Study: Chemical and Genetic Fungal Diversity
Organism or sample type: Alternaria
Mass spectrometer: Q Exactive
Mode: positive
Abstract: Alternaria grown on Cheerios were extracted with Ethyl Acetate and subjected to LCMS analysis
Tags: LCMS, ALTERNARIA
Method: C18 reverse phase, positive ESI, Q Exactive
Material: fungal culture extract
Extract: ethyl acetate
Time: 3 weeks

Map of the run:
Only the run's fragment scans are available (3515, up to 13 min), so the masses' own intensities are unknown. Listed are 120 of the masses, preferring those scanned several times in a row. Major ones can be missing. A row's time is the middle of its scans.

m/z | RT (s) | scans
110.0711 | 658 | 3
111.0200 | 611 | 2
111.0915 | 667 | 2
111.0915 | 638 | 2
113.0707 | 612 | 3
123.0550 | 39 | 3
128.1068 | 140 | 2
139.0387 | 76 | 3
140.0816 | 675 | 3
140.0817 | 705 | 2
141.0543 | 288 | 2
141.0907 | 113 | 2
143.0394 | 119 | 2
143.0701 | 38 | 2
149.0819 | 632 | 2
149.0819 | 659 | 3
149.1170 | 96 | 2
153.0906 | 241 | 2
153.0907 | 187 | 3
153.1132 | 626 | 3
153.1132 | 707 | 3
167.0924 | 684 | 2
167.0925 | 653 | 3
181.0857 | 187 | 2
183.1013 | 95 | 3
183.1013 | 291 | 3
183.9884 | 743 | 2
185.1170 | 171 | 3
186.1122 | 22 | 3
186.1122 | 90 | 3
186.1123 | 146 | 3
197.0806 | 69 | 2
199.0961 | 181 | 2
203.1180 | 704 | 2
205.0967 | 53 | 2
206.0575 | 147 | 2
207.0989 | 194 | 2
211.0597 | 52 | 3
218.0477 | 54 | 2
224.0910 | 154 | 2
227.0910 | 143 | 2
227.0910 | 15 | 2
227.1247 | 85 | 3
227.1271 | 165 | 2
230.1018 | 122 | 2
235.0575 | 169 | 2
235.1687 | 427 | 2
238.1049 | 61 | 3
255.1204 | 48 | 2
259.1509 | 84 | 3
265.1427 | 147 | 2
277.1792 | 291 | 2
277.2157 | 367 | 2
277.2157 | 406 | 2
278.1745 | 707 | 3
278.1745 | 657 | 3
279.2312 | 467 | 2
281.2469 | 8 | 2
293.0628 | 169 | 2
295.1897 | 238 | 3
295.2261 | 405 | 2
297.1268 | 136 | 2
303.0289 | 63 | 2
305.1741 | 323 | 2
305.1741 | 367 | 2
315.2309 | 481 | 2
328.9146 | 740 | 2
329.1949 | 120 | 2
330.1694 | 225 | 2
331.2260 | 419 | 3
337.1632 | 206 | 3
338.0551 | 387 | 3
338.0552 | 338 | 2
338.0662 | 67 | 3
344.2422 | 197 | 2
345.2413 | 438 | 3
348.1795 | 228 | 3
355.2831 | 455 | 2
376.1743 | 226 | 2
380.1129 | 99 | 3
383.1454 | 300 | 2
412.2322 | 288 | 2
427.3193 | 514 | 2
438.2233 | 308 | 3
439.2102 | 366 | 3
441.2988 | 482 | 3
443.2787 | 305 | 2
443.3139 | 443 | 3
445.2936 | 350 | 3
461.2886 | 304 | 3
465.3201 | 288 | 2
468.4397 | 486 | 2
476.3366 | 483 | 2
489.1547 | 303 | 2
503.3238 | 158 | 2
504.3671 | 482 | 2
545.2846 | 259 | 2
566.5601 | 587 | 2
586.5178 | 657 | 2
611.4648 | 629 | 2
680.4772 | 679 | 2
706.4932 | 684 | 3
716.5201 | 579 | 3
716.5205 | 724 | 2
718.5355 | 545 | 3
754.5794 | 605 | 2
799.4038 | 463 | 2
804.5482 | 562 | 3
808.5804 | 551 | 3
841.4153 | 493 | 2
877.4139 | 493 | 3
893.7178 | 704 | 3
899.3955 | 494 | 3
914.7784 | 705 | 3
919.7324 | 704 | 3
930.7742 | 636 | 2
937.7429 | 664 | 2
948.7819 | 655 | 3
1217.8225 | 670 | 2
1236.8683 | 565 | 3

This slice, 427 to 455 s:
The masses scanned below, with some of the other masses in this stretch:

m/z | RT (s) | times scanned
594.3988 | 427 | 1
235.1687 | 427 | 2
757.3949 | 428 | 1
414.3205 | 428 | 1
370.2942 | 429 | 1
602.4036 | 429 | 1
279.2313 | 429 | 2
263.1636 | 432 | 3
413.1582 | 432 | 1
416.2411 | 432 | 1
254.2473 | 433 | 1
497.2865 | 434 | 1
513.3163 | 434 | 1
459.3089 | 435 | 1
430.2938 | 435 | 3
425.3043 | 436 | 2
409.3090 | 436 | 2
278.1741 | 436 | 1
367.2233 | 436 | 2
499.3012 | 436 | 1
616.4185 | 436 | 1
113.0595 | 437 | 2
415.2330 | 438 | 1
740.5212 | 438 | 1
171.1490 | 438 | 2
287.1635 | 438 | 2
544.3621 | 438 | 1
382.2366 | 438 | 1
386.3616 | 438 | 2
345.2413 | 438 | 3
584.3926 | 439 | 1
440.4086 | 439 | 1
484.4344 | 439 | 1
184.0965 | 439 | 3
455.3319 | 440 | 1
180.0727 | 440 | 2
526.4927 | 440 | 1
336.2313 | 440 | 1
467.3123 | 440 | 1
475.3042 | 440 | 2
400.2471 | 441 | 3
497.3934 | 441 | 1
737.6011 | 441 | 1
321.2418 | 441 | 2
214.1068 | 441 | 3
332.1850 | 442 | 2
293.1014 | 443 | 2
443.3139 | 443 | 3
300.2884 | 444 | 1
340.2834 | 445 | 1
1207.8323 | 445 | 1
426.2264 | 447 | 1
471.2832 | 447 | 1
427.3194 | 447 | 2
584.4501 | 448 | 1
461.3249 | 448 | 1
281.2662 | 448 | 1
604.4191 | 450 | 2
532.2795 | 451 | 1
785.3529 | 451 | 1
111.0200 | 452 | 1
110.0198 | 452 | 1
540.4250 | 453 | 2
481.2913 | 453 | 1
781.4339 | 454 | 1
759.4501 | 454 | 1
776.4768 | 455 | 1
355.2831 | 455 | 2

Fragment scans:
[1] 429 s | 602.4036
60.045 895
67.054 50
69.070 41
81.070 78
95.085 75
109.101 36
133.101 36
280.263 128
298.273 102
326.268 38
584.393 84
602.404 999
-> Tentative composition C35H56NO7+. Estimated probability 0.81.
Peak formulas, by exact mass:
- m/z 60.045 C2H6NO+
- m/z 67.054 C5H7+
- m/z 69.070 C5H9+
- m/z 81.070 C6H9+
- m/z 95.085 C7H11+
- m/z 109.101 C8H13+
- m/z 133.101 C10H13+
- m/z 280.263 C18H34NO+
- m/z 298.273 C18H36NO2+
- m/z 326.268 C19H36NO3+
- m/z 584.393 C35H54NO6+
- m/z 602.404 C35H56NO7+ precursor

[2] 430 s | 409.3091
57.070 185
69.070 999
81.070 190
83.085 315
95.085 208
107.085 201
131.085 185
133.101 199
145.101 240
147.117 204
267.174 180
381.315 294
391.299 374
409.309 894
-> Tentative composition C28H41O2+. Estimated probability 0.81.
Peak formulas, by exact mass:
- m/z 57.070 C4H9+
- m/z 69.070 C5H9+
- m/z 81.070 C6H9+
- m/z 83.085 C6H11+
- m/z 95.085 C7H11+
- m/z 107.085 C8H11+
- m/z 131.085 C10H11+
- m/z 133.101 C10H13+
- m/z 145.101 C11H13+
- m/z 147.117 C11H15+
- m/z 267.174 C19H23O+
- m/z 381.315 C27H41O+
- m/z 391.299 C28H39O+
- m/z 409.309 C28H41O2+ precursor

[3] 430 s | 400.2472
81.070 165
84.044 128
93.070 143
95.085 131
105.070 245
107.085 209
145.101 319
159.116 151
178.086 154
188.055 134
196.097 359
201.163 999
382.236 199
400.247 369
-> Formula C24H33NO4, ion [M+H]+. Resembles Altersetin (C1=CC2CC(C)CCC2C(C)(C(O)=C2C(=O)C(C(C)O)N=C2O)C1C=CC=CC) but not peak for peak; possibly an isomer. Alternative with the same formula: CC=CC=CC1C=CC2CC(C)CCC2C1(C)C(=O)c1c(O)[nH]c(C(C)O)c1O.
Peak formulas, by exact mass:
- m/z 81.070 C6H9+
- m/z 84.044 C4H6NO+
- m/z 93.070 C7H9+
- m/z 95.085 C7H11+
- m/z 105.070 C8H9+
- m/z 107.085 C8H11+
- m/z 145.101 C11H13+
- m/z 159.116 C12H15+
- m/z 178.086 C10H12NO2+
- m/z 196.097 C10H14NO3+
- m/z 201.163 C15H21+
- m/z 382.236 C24H32NO3+
- m/z 400.247 C24H34NO4+ precursor

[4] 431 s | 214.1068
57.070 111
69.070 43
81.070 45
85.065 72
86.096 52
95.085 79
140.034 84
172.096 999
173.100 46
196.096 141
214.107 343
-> The ion is C10H16NO4+. May be an in-source fragment. Estimated probability 1.00.
Peak formulas, by exact mass:
- m/z 57.070 C4H9+
- m/z 69.070 C5H9+
- m/z 81.070 C6H9+
- m/z 85.065 C5H9O+
- m/z 86.096 C5H12N+
- m/z 95.085 C7H11+
- m/z 140.034 C6H6NO3+
- m/z 172.096 C8H14NO3+
- m/z 196.096 C10H14NO3+
- m/z 214.107 C10H16NO4+ precursor

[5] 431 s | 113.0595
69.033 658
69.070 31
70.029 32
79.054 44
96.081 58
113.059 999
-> The ion is C6H9O2+. May be an in-source fragment. Estimated probability 1.00.
Peak formulas, by exact mass:
- m/z 69.033 C4H5O+
- m/z 69.070 C5H9+
- m/z 113.059 C6H9O2+ precursor

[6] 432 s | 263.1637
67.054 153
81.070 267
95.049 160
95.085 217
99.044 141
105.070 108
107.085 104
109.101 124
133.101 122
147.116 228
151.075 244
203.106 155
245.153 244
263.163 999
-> The ion is C16H23O3+. Estimated probability 1.00.
Peak formulas, by exact mass:
- m/z 67.054 C5H7+
- m/z 81.070 C6H9+
- m/z 95.049 C6H7O+
- m/z 95.085 C7H11+
- m/z 99.044 C5H7O2+
- m/z 105.070 C8H9+
- m/z 107.085 C8H11+
- m/z 109.101 C8H13+
- m/z 133.101 C10H13+
- m/z 147.116 C11H15+
- m/z 151.075 C9H11O2+
- m/z 203.106 C13H15O2+
- m/z 245.153 C16H21O2+
- m/z 263.163 C16H23O3+ precursor
Structure candidates for C16H24O4 [M+H-H2O]+, most likely first:
- CC1CCCC=CC2CC(O)CC2C(O)C=CC(=O)O1 0.28
- other 0.72

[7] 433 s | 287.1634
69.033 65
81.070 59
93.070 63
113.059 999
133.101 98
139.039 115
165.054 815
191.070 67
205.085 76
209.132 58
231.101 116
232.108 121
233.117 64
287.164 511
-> The ion is C18H23O3+. Estimated probability 0.99.
Peak formulas, by exact mass:
- m/z 69.033 C4H5O+
- m/z 81.070 C6H9+
- m/z 93.070 C7H9+
- m/z 113.059 C6H9O2+
- m/z 133.101 C10H13+
- m/z 139.039 C7H7O3+
- m/z 165.054 C9H9O3+
- m/z 191.070 C11H11O3+
- m/z 205.085 C12H13O3+
- m/z 209.132 C16H17+
- m/z 231.101 C14H15O3+
- m/z 232.108 C14H16O3+•
- m/z 233.117 C14H17O3+
- m/z 287.164 C18H23O3+ precursor

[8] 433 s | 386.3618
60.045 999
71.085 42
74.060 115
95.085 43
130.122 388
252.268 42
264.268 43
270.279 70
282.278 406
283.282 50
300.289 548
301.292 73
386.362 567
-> The ion is C23H48NO3+. Estimated probability 0.96.
Peak formulas, by exact mass:
- m/z 60.045 C2H6NO+
- m/z 71.085 C5H11+
- m/z 74.060 C3H8NO+
- m/z 95.085 C7H11+
- m/z 130.122 C7H16NO+
- m/z 252.268 C17H34N+
- m/z 270.279 C17H36NO+
- m/z 282.278 C18H36NO+
- m/z 300.289 C18H38NO2+
- m/z 386.362 C23H48NO3+ precursor

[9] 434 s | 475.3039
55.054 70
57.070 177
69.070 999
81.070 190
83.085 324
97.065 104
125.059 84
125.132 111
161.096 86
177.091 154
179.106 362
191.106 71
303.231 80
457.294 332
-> Tentative composition C28H43O6+. Estimated probability 0.70.
Peak formulas, by exact mass:
- m/z 55.054 C4H7+
- m/z 57.070 C4H9+
- m/z 69.070 C5H9+
- m/z 81.070 C6H9+
- m/z 83.085 C6H11+
- m/z 97.065 C6H9O+
- m/z 125.059 C7H9O2+
- m/z 125.132 C9H17+
- m/z 161.096 C11H13O+
- m/z 177.091 C11H13O2+
- m/z 179.106 C11H15O2+
- m/z 191.106 C12H15O2+
- m/z 303.231 C20H31O2+
- m/z 457.294 C28H41O5+

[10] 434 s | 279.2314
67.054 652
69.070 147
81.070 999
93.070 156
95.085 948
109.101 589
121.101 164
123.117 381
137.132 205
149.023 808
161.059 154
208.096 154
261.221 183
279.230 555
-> The ion is C18H31O2+. Estimated probability 1.00.
Peak formulas, by exact mass:
- m/z 67.054 C5H7+
- m/z 69.070 C5H9+
- m/z 81.070 C6H9+
- m/z 93.070 C7H9+
- m/z 95.085 C7H11+
- m/z 109.101 C8H13+
- m/z 121.101 C9H13+
- m/z 123.117 C9H15+
- m/z 137.132 C10H17+
- m/z 261.221 C18H29O+
- m/z 279.230 C18H31O2+ precursor

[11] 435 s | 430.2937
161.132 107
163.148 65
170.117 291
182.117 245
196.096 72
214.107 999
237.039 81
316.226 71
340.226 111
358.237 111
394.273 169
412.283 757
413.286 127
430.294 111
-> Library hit: O1C(C)C1(C)C1C=CC2CC(C)CC(C)C2C1C(=O)c1c(O)c(C(C)CC)n(C)c1O; C26H39NO4; [M+H]+.
Peak formulas, by exact mass:
- m/z 161.132 C12H17+
- m/z 163.148 C12H19+
- m/z 170.117 C9H16NO2+ (piece *c1c(O)c(C(C)CC)n(C)c1O)
- m/z 182.117 C10H16NO2+
- m/z 196.096 C10H14NO3+ (piece *C(=O)c1c(O)c(C(C)CC)n(C)c1O)
- m/z 214.107 C10H16NO4+
- m/z 316.226 C20H30NO2+
- m/z 340.226 C22H30NO2+
- m/z 358.237 C22H32NO3+ (piece *C1C=CC2CC(C)CC(C)C2C1C(=O)c1c(O)c(C(C)CC)n(C)c1O)
- m/z 394.273 C26H36NO2+
- m/z 412.283 C26H38NO3+
- m/z 430.294 C26H40NO4+ precursor

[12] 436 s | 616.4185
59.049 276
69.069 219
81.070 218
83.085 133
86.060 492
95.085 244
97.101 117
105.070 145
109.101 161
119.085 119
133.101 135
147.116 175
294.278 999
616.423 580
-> Tentative composition C36H58NO7+. Estimated probability 0.62.
Peak formulas, by exact mass:
- m/z 59.049 C3H7O+
- m/z 69.069 C5H9+
- m/z 81.070 C6H9+
- m/z 83.085 C6H11+
- m/z 86.060 C4H8NO+
- m/z 95.085 C7H11+
- m/z 97.101 C7H13+
- m/z 105.070 C8H9+
- m/z 109.101 C8H13+
- m/z 119.085 C9H11+
- m/z 133.101 C10H13+
- m/z 147.116 C11H15+
- m/z 294.278 C19H36NO+
- m/z 616.423 C36H58NO7+ precursor

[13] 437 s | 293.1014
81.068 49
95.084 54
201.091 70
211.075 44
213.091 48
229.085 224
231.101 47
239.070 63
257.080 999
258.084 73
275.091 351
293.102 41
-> [M+H]+ of C15H16O6. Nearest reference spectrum Altenuene, COc1cc(O)c2c(c1)C1=CC(O)C(O)CC1(C)OC2=O; the fit is partial, so an isomer is as likely.
Peak formulas, by exact mass:
- m/z 201.091 C13H13O2+
- m/z 211.075 C14H11O2+
- m/z 213.091 C14H13O2+
- m/z 229.085 C14H13O3+
- m/z 231.101 C14H15O3+
- m/z 239.070 C15H11O3+
- m/z 257.080 C15H13O4+
- m/z 275.091 C15H15O5+
- m/z 293.102 C15H17O6+ precursor

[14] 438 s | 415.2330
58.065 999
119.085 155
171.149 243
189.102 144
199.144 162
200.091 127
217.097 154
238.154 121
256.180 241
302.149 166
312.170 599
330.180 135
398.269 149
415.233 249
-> [M+H]+ of C22H30N4O4. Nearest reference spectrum Tentoxin, CC(C)CC1NC(=O)C(C)N(C)C(=O)CNC(=O)C(=Cc2ccccc2)N(C)C1=O; the fit is partial, so an isomer is as likely.
Peak formulas, by exact mass:
- m/z 58.065 C3H8N+
- m/z 171.149 C9H19N2O+
- m/z 189.102 C11H13N2O+
- m/z 199.144 C10H19N2O2+
- m/z 217.097 C12H13N2O2+
- m/z 238.154 C12H20N3O2+
- m/z 256.180 C16H22N3+
- m/z 302.149 C16H20N3O3+
- m/z 312.170 C18H22N3O2+
- m/z 330.180 C18H24N3O3+
- m/z 415.233 C22H31N4O4+ precursor

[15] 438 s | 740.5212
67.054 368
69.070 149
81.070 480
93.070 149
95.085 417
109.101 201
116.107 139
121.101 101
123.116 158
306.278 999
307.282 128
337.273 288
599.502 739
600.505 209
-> [M+H]+ of PE 36:4, C41H74NO8P (rule-based lipid annotation).
Peak formulas, by exact mass:
- m/z 67.054 C5H7+
- m/z 69.070 C5H9+
- m/z 81.070 C6H9+
- m/z 93.070 C7H9+
- m/z 95.085 C7H11+
- m/z 109.101 C8H13+
- m/z 116.107 C6H14NO+
- m/z 121.101 C9H13+
- m/z 123.116 C9H15+
- m/z 306.278 C20H36NO+
- m/z 337.273 C21H37O3+
- m/z 599.502 C39H67O4+

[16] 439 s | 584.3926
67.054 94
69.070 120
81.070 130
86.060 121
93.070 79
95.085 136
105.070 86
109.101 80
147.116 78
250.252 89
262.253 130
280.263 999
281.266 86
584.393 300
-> The ion is C35H54NO6+. Estimated probability 0.98.
Peak formulas, by exact mass:
- m/z 67.054 C5H7+
- m/z 69.070 C5H9+
- m/z 81.070 C6H9+
- m/z 86.060 C4H8NO+
- m/z 93.070 C7H9+
- m/z 95.085 C7H11+
- m/z 105.070 C8H9+
- m/z 109.101 C8H13+
- m/z 147.116 C11H15+
- m/z 250.252 C17H32N+
- m/z 262.253 C18H32N+
- m/z 280.263 C18H34NO+
- m/z 584.393 C35H54NO6+ precursor

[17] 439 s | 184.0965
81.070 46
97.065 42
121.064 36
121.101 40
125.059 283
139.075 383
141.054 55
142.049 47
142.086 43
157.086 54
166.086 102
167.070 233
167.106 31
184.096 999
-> C9H14NO3+; most likely C9H13NO3 as [M+H]+. No structure assigned. Estimated probability 0.91.
Peak formulas, by exact mass:
- m/z 81.070 C6H9+
- m/z 97.065 C6H9O+
- m/z 121.064 C8H9O+
- m/z 125.059 C7H9O2+
- m/z 139.075 C8H11O2+
- m/z 141.054 C7H9O3+
- m/z 142.049 C6H8NO3+
- m/z 142.086 C7H12NO2+
- m/z 157.086 C8H13O3+
- m/z 166.086 C9H12NO2+
- m/z 167.070 C9H11O3+
- m/z 184.096 C9H14NO3+ precursor
Structure candidates for C9H13NO3 [M+H]+, most likely first:
- 3-Aipta, CC(=O)C1=C(O)C(C(C)C)NC1=O 0.15
- other 0.85

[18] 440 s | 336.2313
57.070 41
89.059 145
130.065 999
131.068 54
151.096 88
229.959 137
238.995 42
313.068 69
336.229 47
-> C23H30NO+; most likely C23H29NO as [M+H]+. No structure assigned. Estimated probability 0.77.
Peak formulas, by exact mass:
- m/z 57.070 C4H9+
- m/z 130.065 C9H8N+
- m/z 336.229 C23H30NO+ precursor
Structure candidates for C23H29NO [M+H]+, most likely first:
- Polysin, CC1(C)C(=O)CCC2(C)C1CCC1(C)C2Cc2cc3ccccc3n21 0.11
- 1-isocyano-4-[2-[4-[(2R)-octan-2-yl]oxyphenyl]ethyl]benzene, [C-]#[N+]c1ccc(CCc2ccc(OC(C)CCCCCC)cc2)cc1 0.06
- other 0.83

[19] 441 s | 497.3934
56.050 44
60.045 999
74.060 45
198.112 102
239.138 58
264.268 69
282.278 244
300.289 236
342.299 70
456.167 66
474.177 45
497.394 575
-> Level 4: C28H52N2O5 | [M+H]+.
Peak formulas, by exact mass:
- m/z 56.050 C3H6N+
- m/z 60.045 C2H6NO+
- m/z 74.060 C3H8NO+
- m/z 198.112 C10H16NO3+
- m/z 239.138 C12H19N2O3+
- m/z 264.268 C18H34N+
- m/z 282.278 C18H36NO+
- m/z 300.289 C18H38NO2+
- m/z 342.299 C20H40NO3+
- m/z 497.394 C28H53N2O5+ precursor

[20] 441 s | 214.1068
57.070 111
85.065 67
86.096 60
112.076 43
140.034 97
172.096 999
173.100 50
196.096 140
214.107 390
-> The ion is C10H16NO4+. Estimated probability 1.00.
Peak formulas, by exact mass:
- m/z 57.070 C4H9+
- m/z 85.065 C5H9O+
- m/z 86.096 C5H12N+
- m/z 112.076 C6H10NO+
- m/z 140.034 C6H6NO3+
- m/z 172.096 C8H14NO3+
- m/z 196.096 C10H14NO3+
- m/z 214.107 C10H16NO4+ precursor

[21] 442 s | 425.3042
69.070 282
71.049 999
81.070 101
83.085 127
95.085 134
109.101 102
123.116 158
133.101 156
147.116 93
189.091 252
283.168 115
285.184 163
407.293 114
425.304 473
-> The ion is C28H41O3+. Estimated probability 1.00.
Peak formulas, by exact mass:
- m/z 69.070 C5H9+
- m/z 71.049 C4H7O+
- m/z 81.070 C6H9+
- m/z 83.085 C6H11+
- m/z 95.085 C7H11+
- m/z 109.101 C8H13+
- m/z 123.116 C9H15+
- m/z 133.101 C10H13+
- m/z 147.116 C11H15+
- m/z 189.091 C12H13O2+
- m/z 283.168 C19H23O2+
- m/z 285.184 C19H25O2+
- m/z 407.293 C28H39O2+
- m/z 425.304 C28H41O3+ precursor

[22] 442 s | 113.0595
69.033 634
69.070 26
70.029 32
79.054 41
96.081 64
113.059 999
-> The ion is C6H9O2+. May be an in-source fragment. Estimated probability 1.00.
Peak formulas, by exact mass:
- m/z 69.033 C4H5O+
- m/z 69.070 C5H9+
- m/z 113.059 C6H9O2+ precursor

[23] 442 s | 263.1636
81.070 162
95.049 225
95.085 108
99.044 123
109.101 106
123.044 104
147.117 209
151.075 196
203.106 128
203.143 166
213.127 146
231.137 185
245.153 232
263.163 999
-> C16H23O3+; most likely C16H22O3 as [M+H]+. No structure assigned. Estimated probability 0.85.
Peak formulas, by exact mass:
- m/z 81.070 C6H9+
- m/z 95.049 C6H7O+
- m/z 95.085 C7H11+
- m/z 99.044 C5H7O2+
- m/z 109.101 C8H13+
- m/z 123.044 C7H7O2+
- m/z 147.117 C11H15+
- m/z 151.075 C9H11O2+
- m/z 203.106 C13H15O2+
- m/z 203.143 C14H19O+
- m/z 213.127 C15H17O+
- m/z 231.137 C15H19O2+
- m/z 245.153 C16H21O2+
- m/z 263.163 C16H23O3+ precursor

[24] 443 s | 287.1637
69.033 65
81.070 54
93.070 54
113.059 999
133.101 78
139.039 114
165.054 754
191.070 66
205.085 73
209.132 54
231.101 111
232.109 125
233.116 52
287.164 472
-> The ion is C18H23O3+. Estimated probability 0.99.
Peak formulas, by exact mass:
- m/z 69.033 C4H5O+
- m/z 81.070 C6H9+
- m/z 93.070 C7H9+
- m/z 113.059 C6H9O2+
- m/z 133.101 C10H13+
- m/z 139.039 C7H7O3+
- m/z 165.054 C9H9O3+
- m/z 191.070 C11H11O3+
- m/z 205.085 C12H13O3+
- m/z 209.132 C16H17+
- m/z 231.101 C14H15O3+
- m/z 232.109 C14H16O3+•
- m/z 233.116 C14H17O3+
- m/z 287.164 C18H23O3+ precursor

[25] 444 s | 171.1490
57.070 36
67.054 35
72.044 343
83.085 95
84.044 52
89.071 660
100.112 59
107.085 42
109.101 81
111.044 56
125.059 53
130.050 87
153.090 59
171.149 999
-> C9H19N2O+; most likely C9H18N2O as [M+H]+. No structure assigned. Estimated probability 0.94.
Peak formulas, by exact mass:
- m/z 57.070 C4H9+
- m/z 67.054 C5H7+
- m/z 72.044 C3H6NO+
- m/z 83.085 C6H11+
- m/z 84.044 C4H6NO+
- m/z 89.071 C3H9N2O+
- m/z 100.112 C6H14N+
- m/z 107.085 C8H11+
- m/z 109.101 C8H13+
- m/z 171.149 C9H19N2O+ precursor
Structure candidates for C9H18N2O [M+H]+, most likely first:
- 3-Cyclohexyl-1,1-dimethylurea, CN(C)C(=O)NC1CCCCC1 0.14
- other 0.86

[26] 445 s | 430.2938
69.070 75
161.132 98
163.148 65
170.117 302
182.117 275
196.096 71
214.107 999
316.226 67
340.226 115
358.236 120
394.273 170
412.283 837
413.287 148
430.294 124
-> Level 2: C26H39NO4 | [M+H]+ | CCC(C)c1c(O)c(C(=O)C2C3C(C)CC(C)CC3C=CC2C2(C)OC2C)c(O)n1C.
Peak formulas, by exact mass:
- m/z 69.070 C5H9+
- m/z 161.132 C12H17+
- m/z 163.148 C12H19+
- m/z 170.117 C9H16NO2+ (piece *c1c(O)c(C(C)CC)n(C)c1O)
- m/z 182.117 C10H16NO2+
- m/z 196.096 C10H14NO3+ (piece *C(=O)c1c(O)c(C(C)CC)n(C)c1O)
- m/z 214.107 C10H16NO4+
- m/z 316.226 C20H30NO2+
- m/z 340.226 C22H30NO2+
- m/z 358.236 C22H32NO3+ (piece *C1C=CC2CC(C)CC(C)C2C1C(=O)c1c(O)c(C(C)CC)n(C)c1O)
- m/z 394.273 C26H36NO2+
- m/z 412.283 C26H38NO3+
- m/z 430.294 C26H40NO4+ precursor

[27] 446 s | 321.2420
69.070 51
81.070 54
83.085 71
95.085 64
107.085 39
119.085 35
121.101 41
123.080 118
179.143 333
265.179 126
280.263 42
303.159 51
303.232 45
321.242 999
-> The ion is C20H33O3+. Estimated probability 0.99.
Peak formulas, by exact mass:
- m/z 69.070 C5H9+
- m/z 81.070 C6H9+
- m/z 83.085 C6H11+
- m/z 95.085 C7H11+
- m/z 107.085 C8H11+
- m/z 119.085 C9H11+
- m/z 121.101 C9H13+
- m/z 123.080 C8H11O+
- m/z 179.143 C12H19O+
- m/z 265.179 C16H25O3+
- m/z 303.232 C20H31O2+
- m/z 321.242 C20H33O3+ precursor

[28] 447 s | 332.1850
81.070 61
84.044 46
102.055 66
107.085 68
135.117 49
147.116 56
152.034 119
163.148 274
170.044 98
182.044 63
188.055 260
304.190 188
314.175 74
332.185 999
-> The ion is C19H26NO4+. Estimated probability 1.00.
Peak formulas, by exact mass:
- m/z 81.070 C6H9+
- m/z 84.044 C4H6NO+
- m/z 102.055 C4H8NO2+
- m/z 107.085 C8H11+
- m/z 135.117 C10H15+
- m/z 147.116 C11H15+
- m/z 152.034 C7H6NO3+
- m/z 163.148 C12H19+
- m/z 170.044 C7H8NO4+
- m/z 182.044 C8H8NO4+
- m/z 304.190 C18H26NO3+
- m/z 314.175 C19H24NO3+
- m/z 332.185 C19H26NO4+ precursor

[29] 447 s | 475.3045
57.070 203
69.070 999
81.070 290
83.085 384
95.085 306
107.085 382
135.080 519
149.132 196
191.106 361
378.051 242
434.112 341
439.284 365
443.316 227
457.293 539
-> The ion is C28H43O6+. Estimated probability 0.95.
Peak formulas, by exact mass:
- m/z 57.070 C4H9+
- m/z 69.070 C5H9+
- m/z 81.070 C6H9+
- m/z 83.085 C6H11+
- m/z 95.085 C7H11+
- m/z 107.085 C8H11+
- m/z 135.080 C9H11O+
- m/z 149.132 C11H17+
- m/z 191.106 C12H15O2+
- m/z 439.284 C28H39O4+
- m/z 457.293 C28H41O5+

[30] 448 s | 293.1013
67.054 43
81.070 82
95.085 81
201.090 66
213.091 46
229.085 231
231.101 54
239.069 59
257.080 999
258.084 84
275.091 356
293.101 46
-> Level 3: C15H16O6 | [M+H]+ | Altenuene or isomer | COc1cc(O)c2c(c1)C1=CC(O)C(O)CC1(C)OC2=O.
Peak formulas, by exact mass:
- m/z 201.090 C13H13O2+
- m/z 213.091 C14H13O2+
- m/z 229.085 C14H13O3+
- m/z 231.101 C14H15O3+
- m/z 239.069 C15H11O3+
- m/z 257.080 C15H13O4+
- m/z 275.091 C15H15O5+
- m/z 293.101 C15H17O6+ precursor

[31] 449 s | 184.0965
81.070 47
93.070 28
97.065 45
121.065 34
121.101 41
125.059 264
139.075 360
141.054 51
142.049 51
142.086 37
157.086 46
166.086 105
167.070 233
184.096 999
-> The ion is C9H14NO3+. Estimated probability 1.00.
Peak formulas, by exact mass:
- m/z 81.070 C6H9+
- m/z 93.070 C7H9+
- m/z 97.065 C6H9O+
- m/z 121.065 C8H9O+
- m/z 125.059 C7H9O2+
- m/z 139.075 C8H11O2+
- m/z 141.054 C7H9O3+
- m/z 142.049 C6H8NO3+
- m/z 142.086 C7H12NO2+
- m/z 157.086 C8H13O3+
- m/z 166.086 C9H12NO2+
- m/z 167.070 C9H11O3+
- m/z 184.096 C9H14NO3+ precursor

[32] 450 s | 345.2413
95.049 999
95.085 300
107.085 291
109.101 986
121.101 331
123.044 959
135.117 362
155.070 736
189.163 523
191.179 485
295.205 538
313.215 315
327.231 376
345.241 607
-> The ion is C22H33O3+. Estimated probability 1.00.
Peak formulas, by exact mass:
- m/z 95.049 C6H7O+
- m/z 95.085 C7H11+
- m/z 107.085 C8H11+
- m/z 109.101 C8H13+
- m/z 121.101 C9H13+
- m/z 123.044 C7H7O2+
- m/z 135.117 C10H15+
- m/z 155.070 C8H11O3+
- m/z 189.163 C14H21+
- m/z 191.179 C14H23+
- m/z 295.205 C21H27O+
- m/z 313.215 C21H29O2+
- m/z 327.231 C22H31O2+
- m/z 345.241 C22H33O3+ precursor

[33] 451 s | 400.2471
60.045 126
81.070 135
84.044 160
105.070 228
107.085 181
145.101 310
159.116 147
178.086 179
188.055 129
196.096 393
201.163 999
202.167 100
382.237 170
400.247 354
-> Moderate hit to Altersetin, CC=CC=CC1C=CC2CC(C)CCC2C1(C)C(O)=C1C(=O)C(C(C)O)N=C1O; C24H33NO4 as [M+H]+. The formula is firmer than the structure. The isomer CC=CC=CC1C=CC2CC(C)CCC2C1(C)C(=O)c1c(O)[nH]c(C(C)O)c1O fits about as well.
Peak formulas, by exact mass:
- m/z 81.070 C6H9+
- m/z 84.044 C4H6NO+
- m/z 105.070 C8H9+
- m/z 107.085 C8H11+
- m/z 145.101 C11H13+
- m/z 159.116 C12H15+
- m/z 178.086 C10H12NO2+
- m/z 196.096 C10H14NO3+
- m/z 201.163 C15H21+
- m/z 382.237 C24H32NO3+
- m/z 400.247 C24H34NO4+ precursor

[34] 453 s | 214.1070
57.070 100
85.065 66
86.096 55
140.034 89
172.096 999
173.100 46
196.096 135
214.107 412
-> The ion is C10H16NO4+. Estimated probability 1.00.
Peak formulas, by exact mass:
- m/z 57.070 C4H9+
- m/z 85.065 C5H9O+
- m/z 86.096 C5H12N+
- m/z 140.034 C6H6NO3+
- m/z 172.096 C8H14NO3+
- m/z 196.096 C10H14NO3+
- m/z 214.107 C10H16NO4+ precursor

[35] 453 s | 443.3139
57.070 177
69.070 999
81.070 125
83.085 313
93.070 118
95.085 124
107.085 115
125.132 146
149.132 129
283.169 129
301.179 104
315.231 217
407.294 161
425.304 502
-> The ion is C28H43O4+. Estimated probability 1.00.
Peak formulas, by exact mass:
- m/z 57.070 C4H9+
- m/z 69.070 C5H9+
- m/z 81.070 C6H9+
- m/z 83.085 C6H11+
- m/z 93.070 C7H9+
- m/z 95.085 C7H11+
- m/z 107.085 C8H11+
- m/z 125.132 C9H17+
- m/z 149.132 C11H17+
- m/z 283.169 C19H23O2+
- m/z 301.179 C19H25O3+
- m/z 315.231 C21H31O2+
- m/z 407.294 C28H39O2+
- m/z 425.304 C28H41O3+

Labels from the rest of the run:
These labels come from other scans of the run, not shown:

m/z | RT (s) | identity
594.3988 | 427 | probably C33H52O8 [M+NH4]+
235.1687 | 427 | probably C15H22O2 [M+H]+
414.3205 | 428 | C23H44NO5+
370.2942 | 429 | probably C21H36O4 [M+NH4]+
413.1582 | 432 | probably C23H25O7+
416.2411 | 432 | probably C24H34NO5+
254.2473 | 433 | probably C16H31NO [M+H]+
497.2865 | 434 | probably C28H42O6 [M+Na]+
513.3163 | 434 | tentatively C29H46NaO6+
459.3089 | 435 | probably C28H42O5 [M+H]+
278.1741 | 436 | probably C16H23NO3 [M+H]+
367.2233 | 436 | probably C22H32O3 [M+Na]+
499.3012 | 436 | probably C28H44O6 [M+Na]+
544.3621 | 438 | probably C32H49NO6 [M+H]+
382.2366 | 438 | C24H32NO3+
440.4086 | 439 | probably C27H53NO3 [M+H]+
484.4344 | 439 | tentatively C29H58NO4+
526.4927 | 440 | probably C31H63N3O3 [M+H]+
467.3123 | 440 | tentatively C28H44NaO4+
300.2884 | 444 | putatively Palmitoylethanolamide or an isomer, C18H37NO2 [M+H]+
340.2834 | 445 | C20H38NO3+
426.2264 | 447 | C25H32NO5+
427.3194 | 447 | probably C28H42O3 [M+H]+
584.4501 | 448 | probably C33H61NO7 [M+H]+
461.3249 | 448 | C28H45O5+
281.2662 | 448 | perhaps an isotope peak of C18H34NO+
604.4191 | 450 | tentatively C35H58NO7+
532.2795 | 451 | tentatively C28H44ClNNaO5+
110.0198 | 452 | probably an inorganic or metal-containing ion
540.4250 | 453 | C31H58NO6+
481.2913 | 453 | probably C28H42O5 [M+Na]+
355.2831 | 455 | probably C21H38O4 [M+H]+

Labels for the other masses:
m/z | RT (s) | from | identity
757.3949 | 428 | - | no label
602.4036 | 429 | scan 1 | tentatively C35H56NO7+
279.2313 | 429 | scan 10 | C18H31O2+
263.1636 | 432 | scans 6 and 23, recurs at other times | probably C16H22O3 [M+H]+ (perhaps background, or a peak's tail)
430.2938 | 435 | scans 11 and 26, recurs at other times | putatively CCC(C)c1c(O)c(C(=O)C2C3C(C)CC(C)CC3C=CC2C2(C)OC2C)c(O)n1C, C26H39NO4 [M+H]+ (perhaps background, or a peak's tail)
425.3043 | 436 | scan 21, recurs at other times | C28H41O3+ (perhaps background, or a peak's tail)
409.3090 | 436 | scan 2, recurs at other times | tentatively C28H41O2+ (perhaps background, or a peak's tail)
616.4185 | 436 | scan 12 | tentatively C36H58NO7+
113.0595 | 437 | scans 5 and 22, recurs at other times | C6H9O2+ (perhaps background, or a peak's tail)
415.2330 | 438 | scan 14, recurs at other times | tentatively Tentoxin or an isomer, C22H30N4O4 [M+H]+ (perhaps background, or a peak's tail)
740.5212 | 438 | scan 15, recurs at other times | PE 36:4, C41H74NO8P [M+H]+ (perhaps background, or a peak's tail)
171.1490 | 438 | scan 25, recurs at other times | probably C9H18N2O [M+H]+ (perhaps background, or a peak's tail)
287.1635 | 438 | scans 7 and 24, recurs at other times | C18H23O3+ (perhaps background, or a peak's tail)
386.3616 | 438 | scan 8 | C23H48NO3+
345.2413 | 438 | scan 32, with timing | probably [M+H]+ of the molecule that gives 367.2233 (C22H32O3)
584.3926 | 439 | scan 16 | C35H54NO6+
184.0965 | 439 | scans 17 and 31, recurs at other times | probably C9H13NO3 [M+H]+ (perhaps background, or a peak's tail)
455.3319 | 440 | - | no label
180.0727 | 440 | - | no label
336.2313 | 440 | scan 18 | probably C23H29NO [M+H]+
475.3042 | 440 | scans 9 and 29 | tentatively C28H43O6+
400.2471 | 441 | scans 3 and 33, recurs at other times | tentatively Altersetin or an isomer, C24H33NO4 [M+H]+ (perhaps background, or a peak's tail)
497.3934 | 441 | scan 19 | probably C28H52N2O5 [M+H]+
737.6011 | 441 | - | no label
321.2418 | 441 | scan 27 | C20H33O3+
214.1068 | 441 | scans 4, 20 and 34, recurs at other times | C10H16NO4+ (perhaps background, or a peak's tail)
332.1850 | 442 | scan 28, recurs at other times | C19H26NO4+ (perhaps background, or a peak's tail)
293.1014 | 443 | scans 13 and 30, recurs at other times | tentatively Altenuene or an isomer, C15H16O6 [M+H]+ (perhaps background, or a peak's tail)
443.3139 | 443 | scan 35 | C28H43O4+
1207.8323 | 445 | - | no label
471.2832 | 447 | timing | probably [M+2Na-H]+ of the molecule that gives 427.3194 (C28H42O3)
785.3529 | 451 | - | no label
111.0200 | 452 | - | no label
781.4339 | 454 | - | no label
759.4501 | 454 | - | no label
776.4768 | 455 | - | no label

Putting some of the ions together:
- At 436 s, 2 masses probably come from one molecule, C22H32O3: 367.2233 [M+Na]+ and 345.2413 [M+H]+.
- At 447 s, 2 masses probably come from one molecule, C28H42O3: 427.3194 [M+H]+ and 471.2832 [M+2Na-H]+.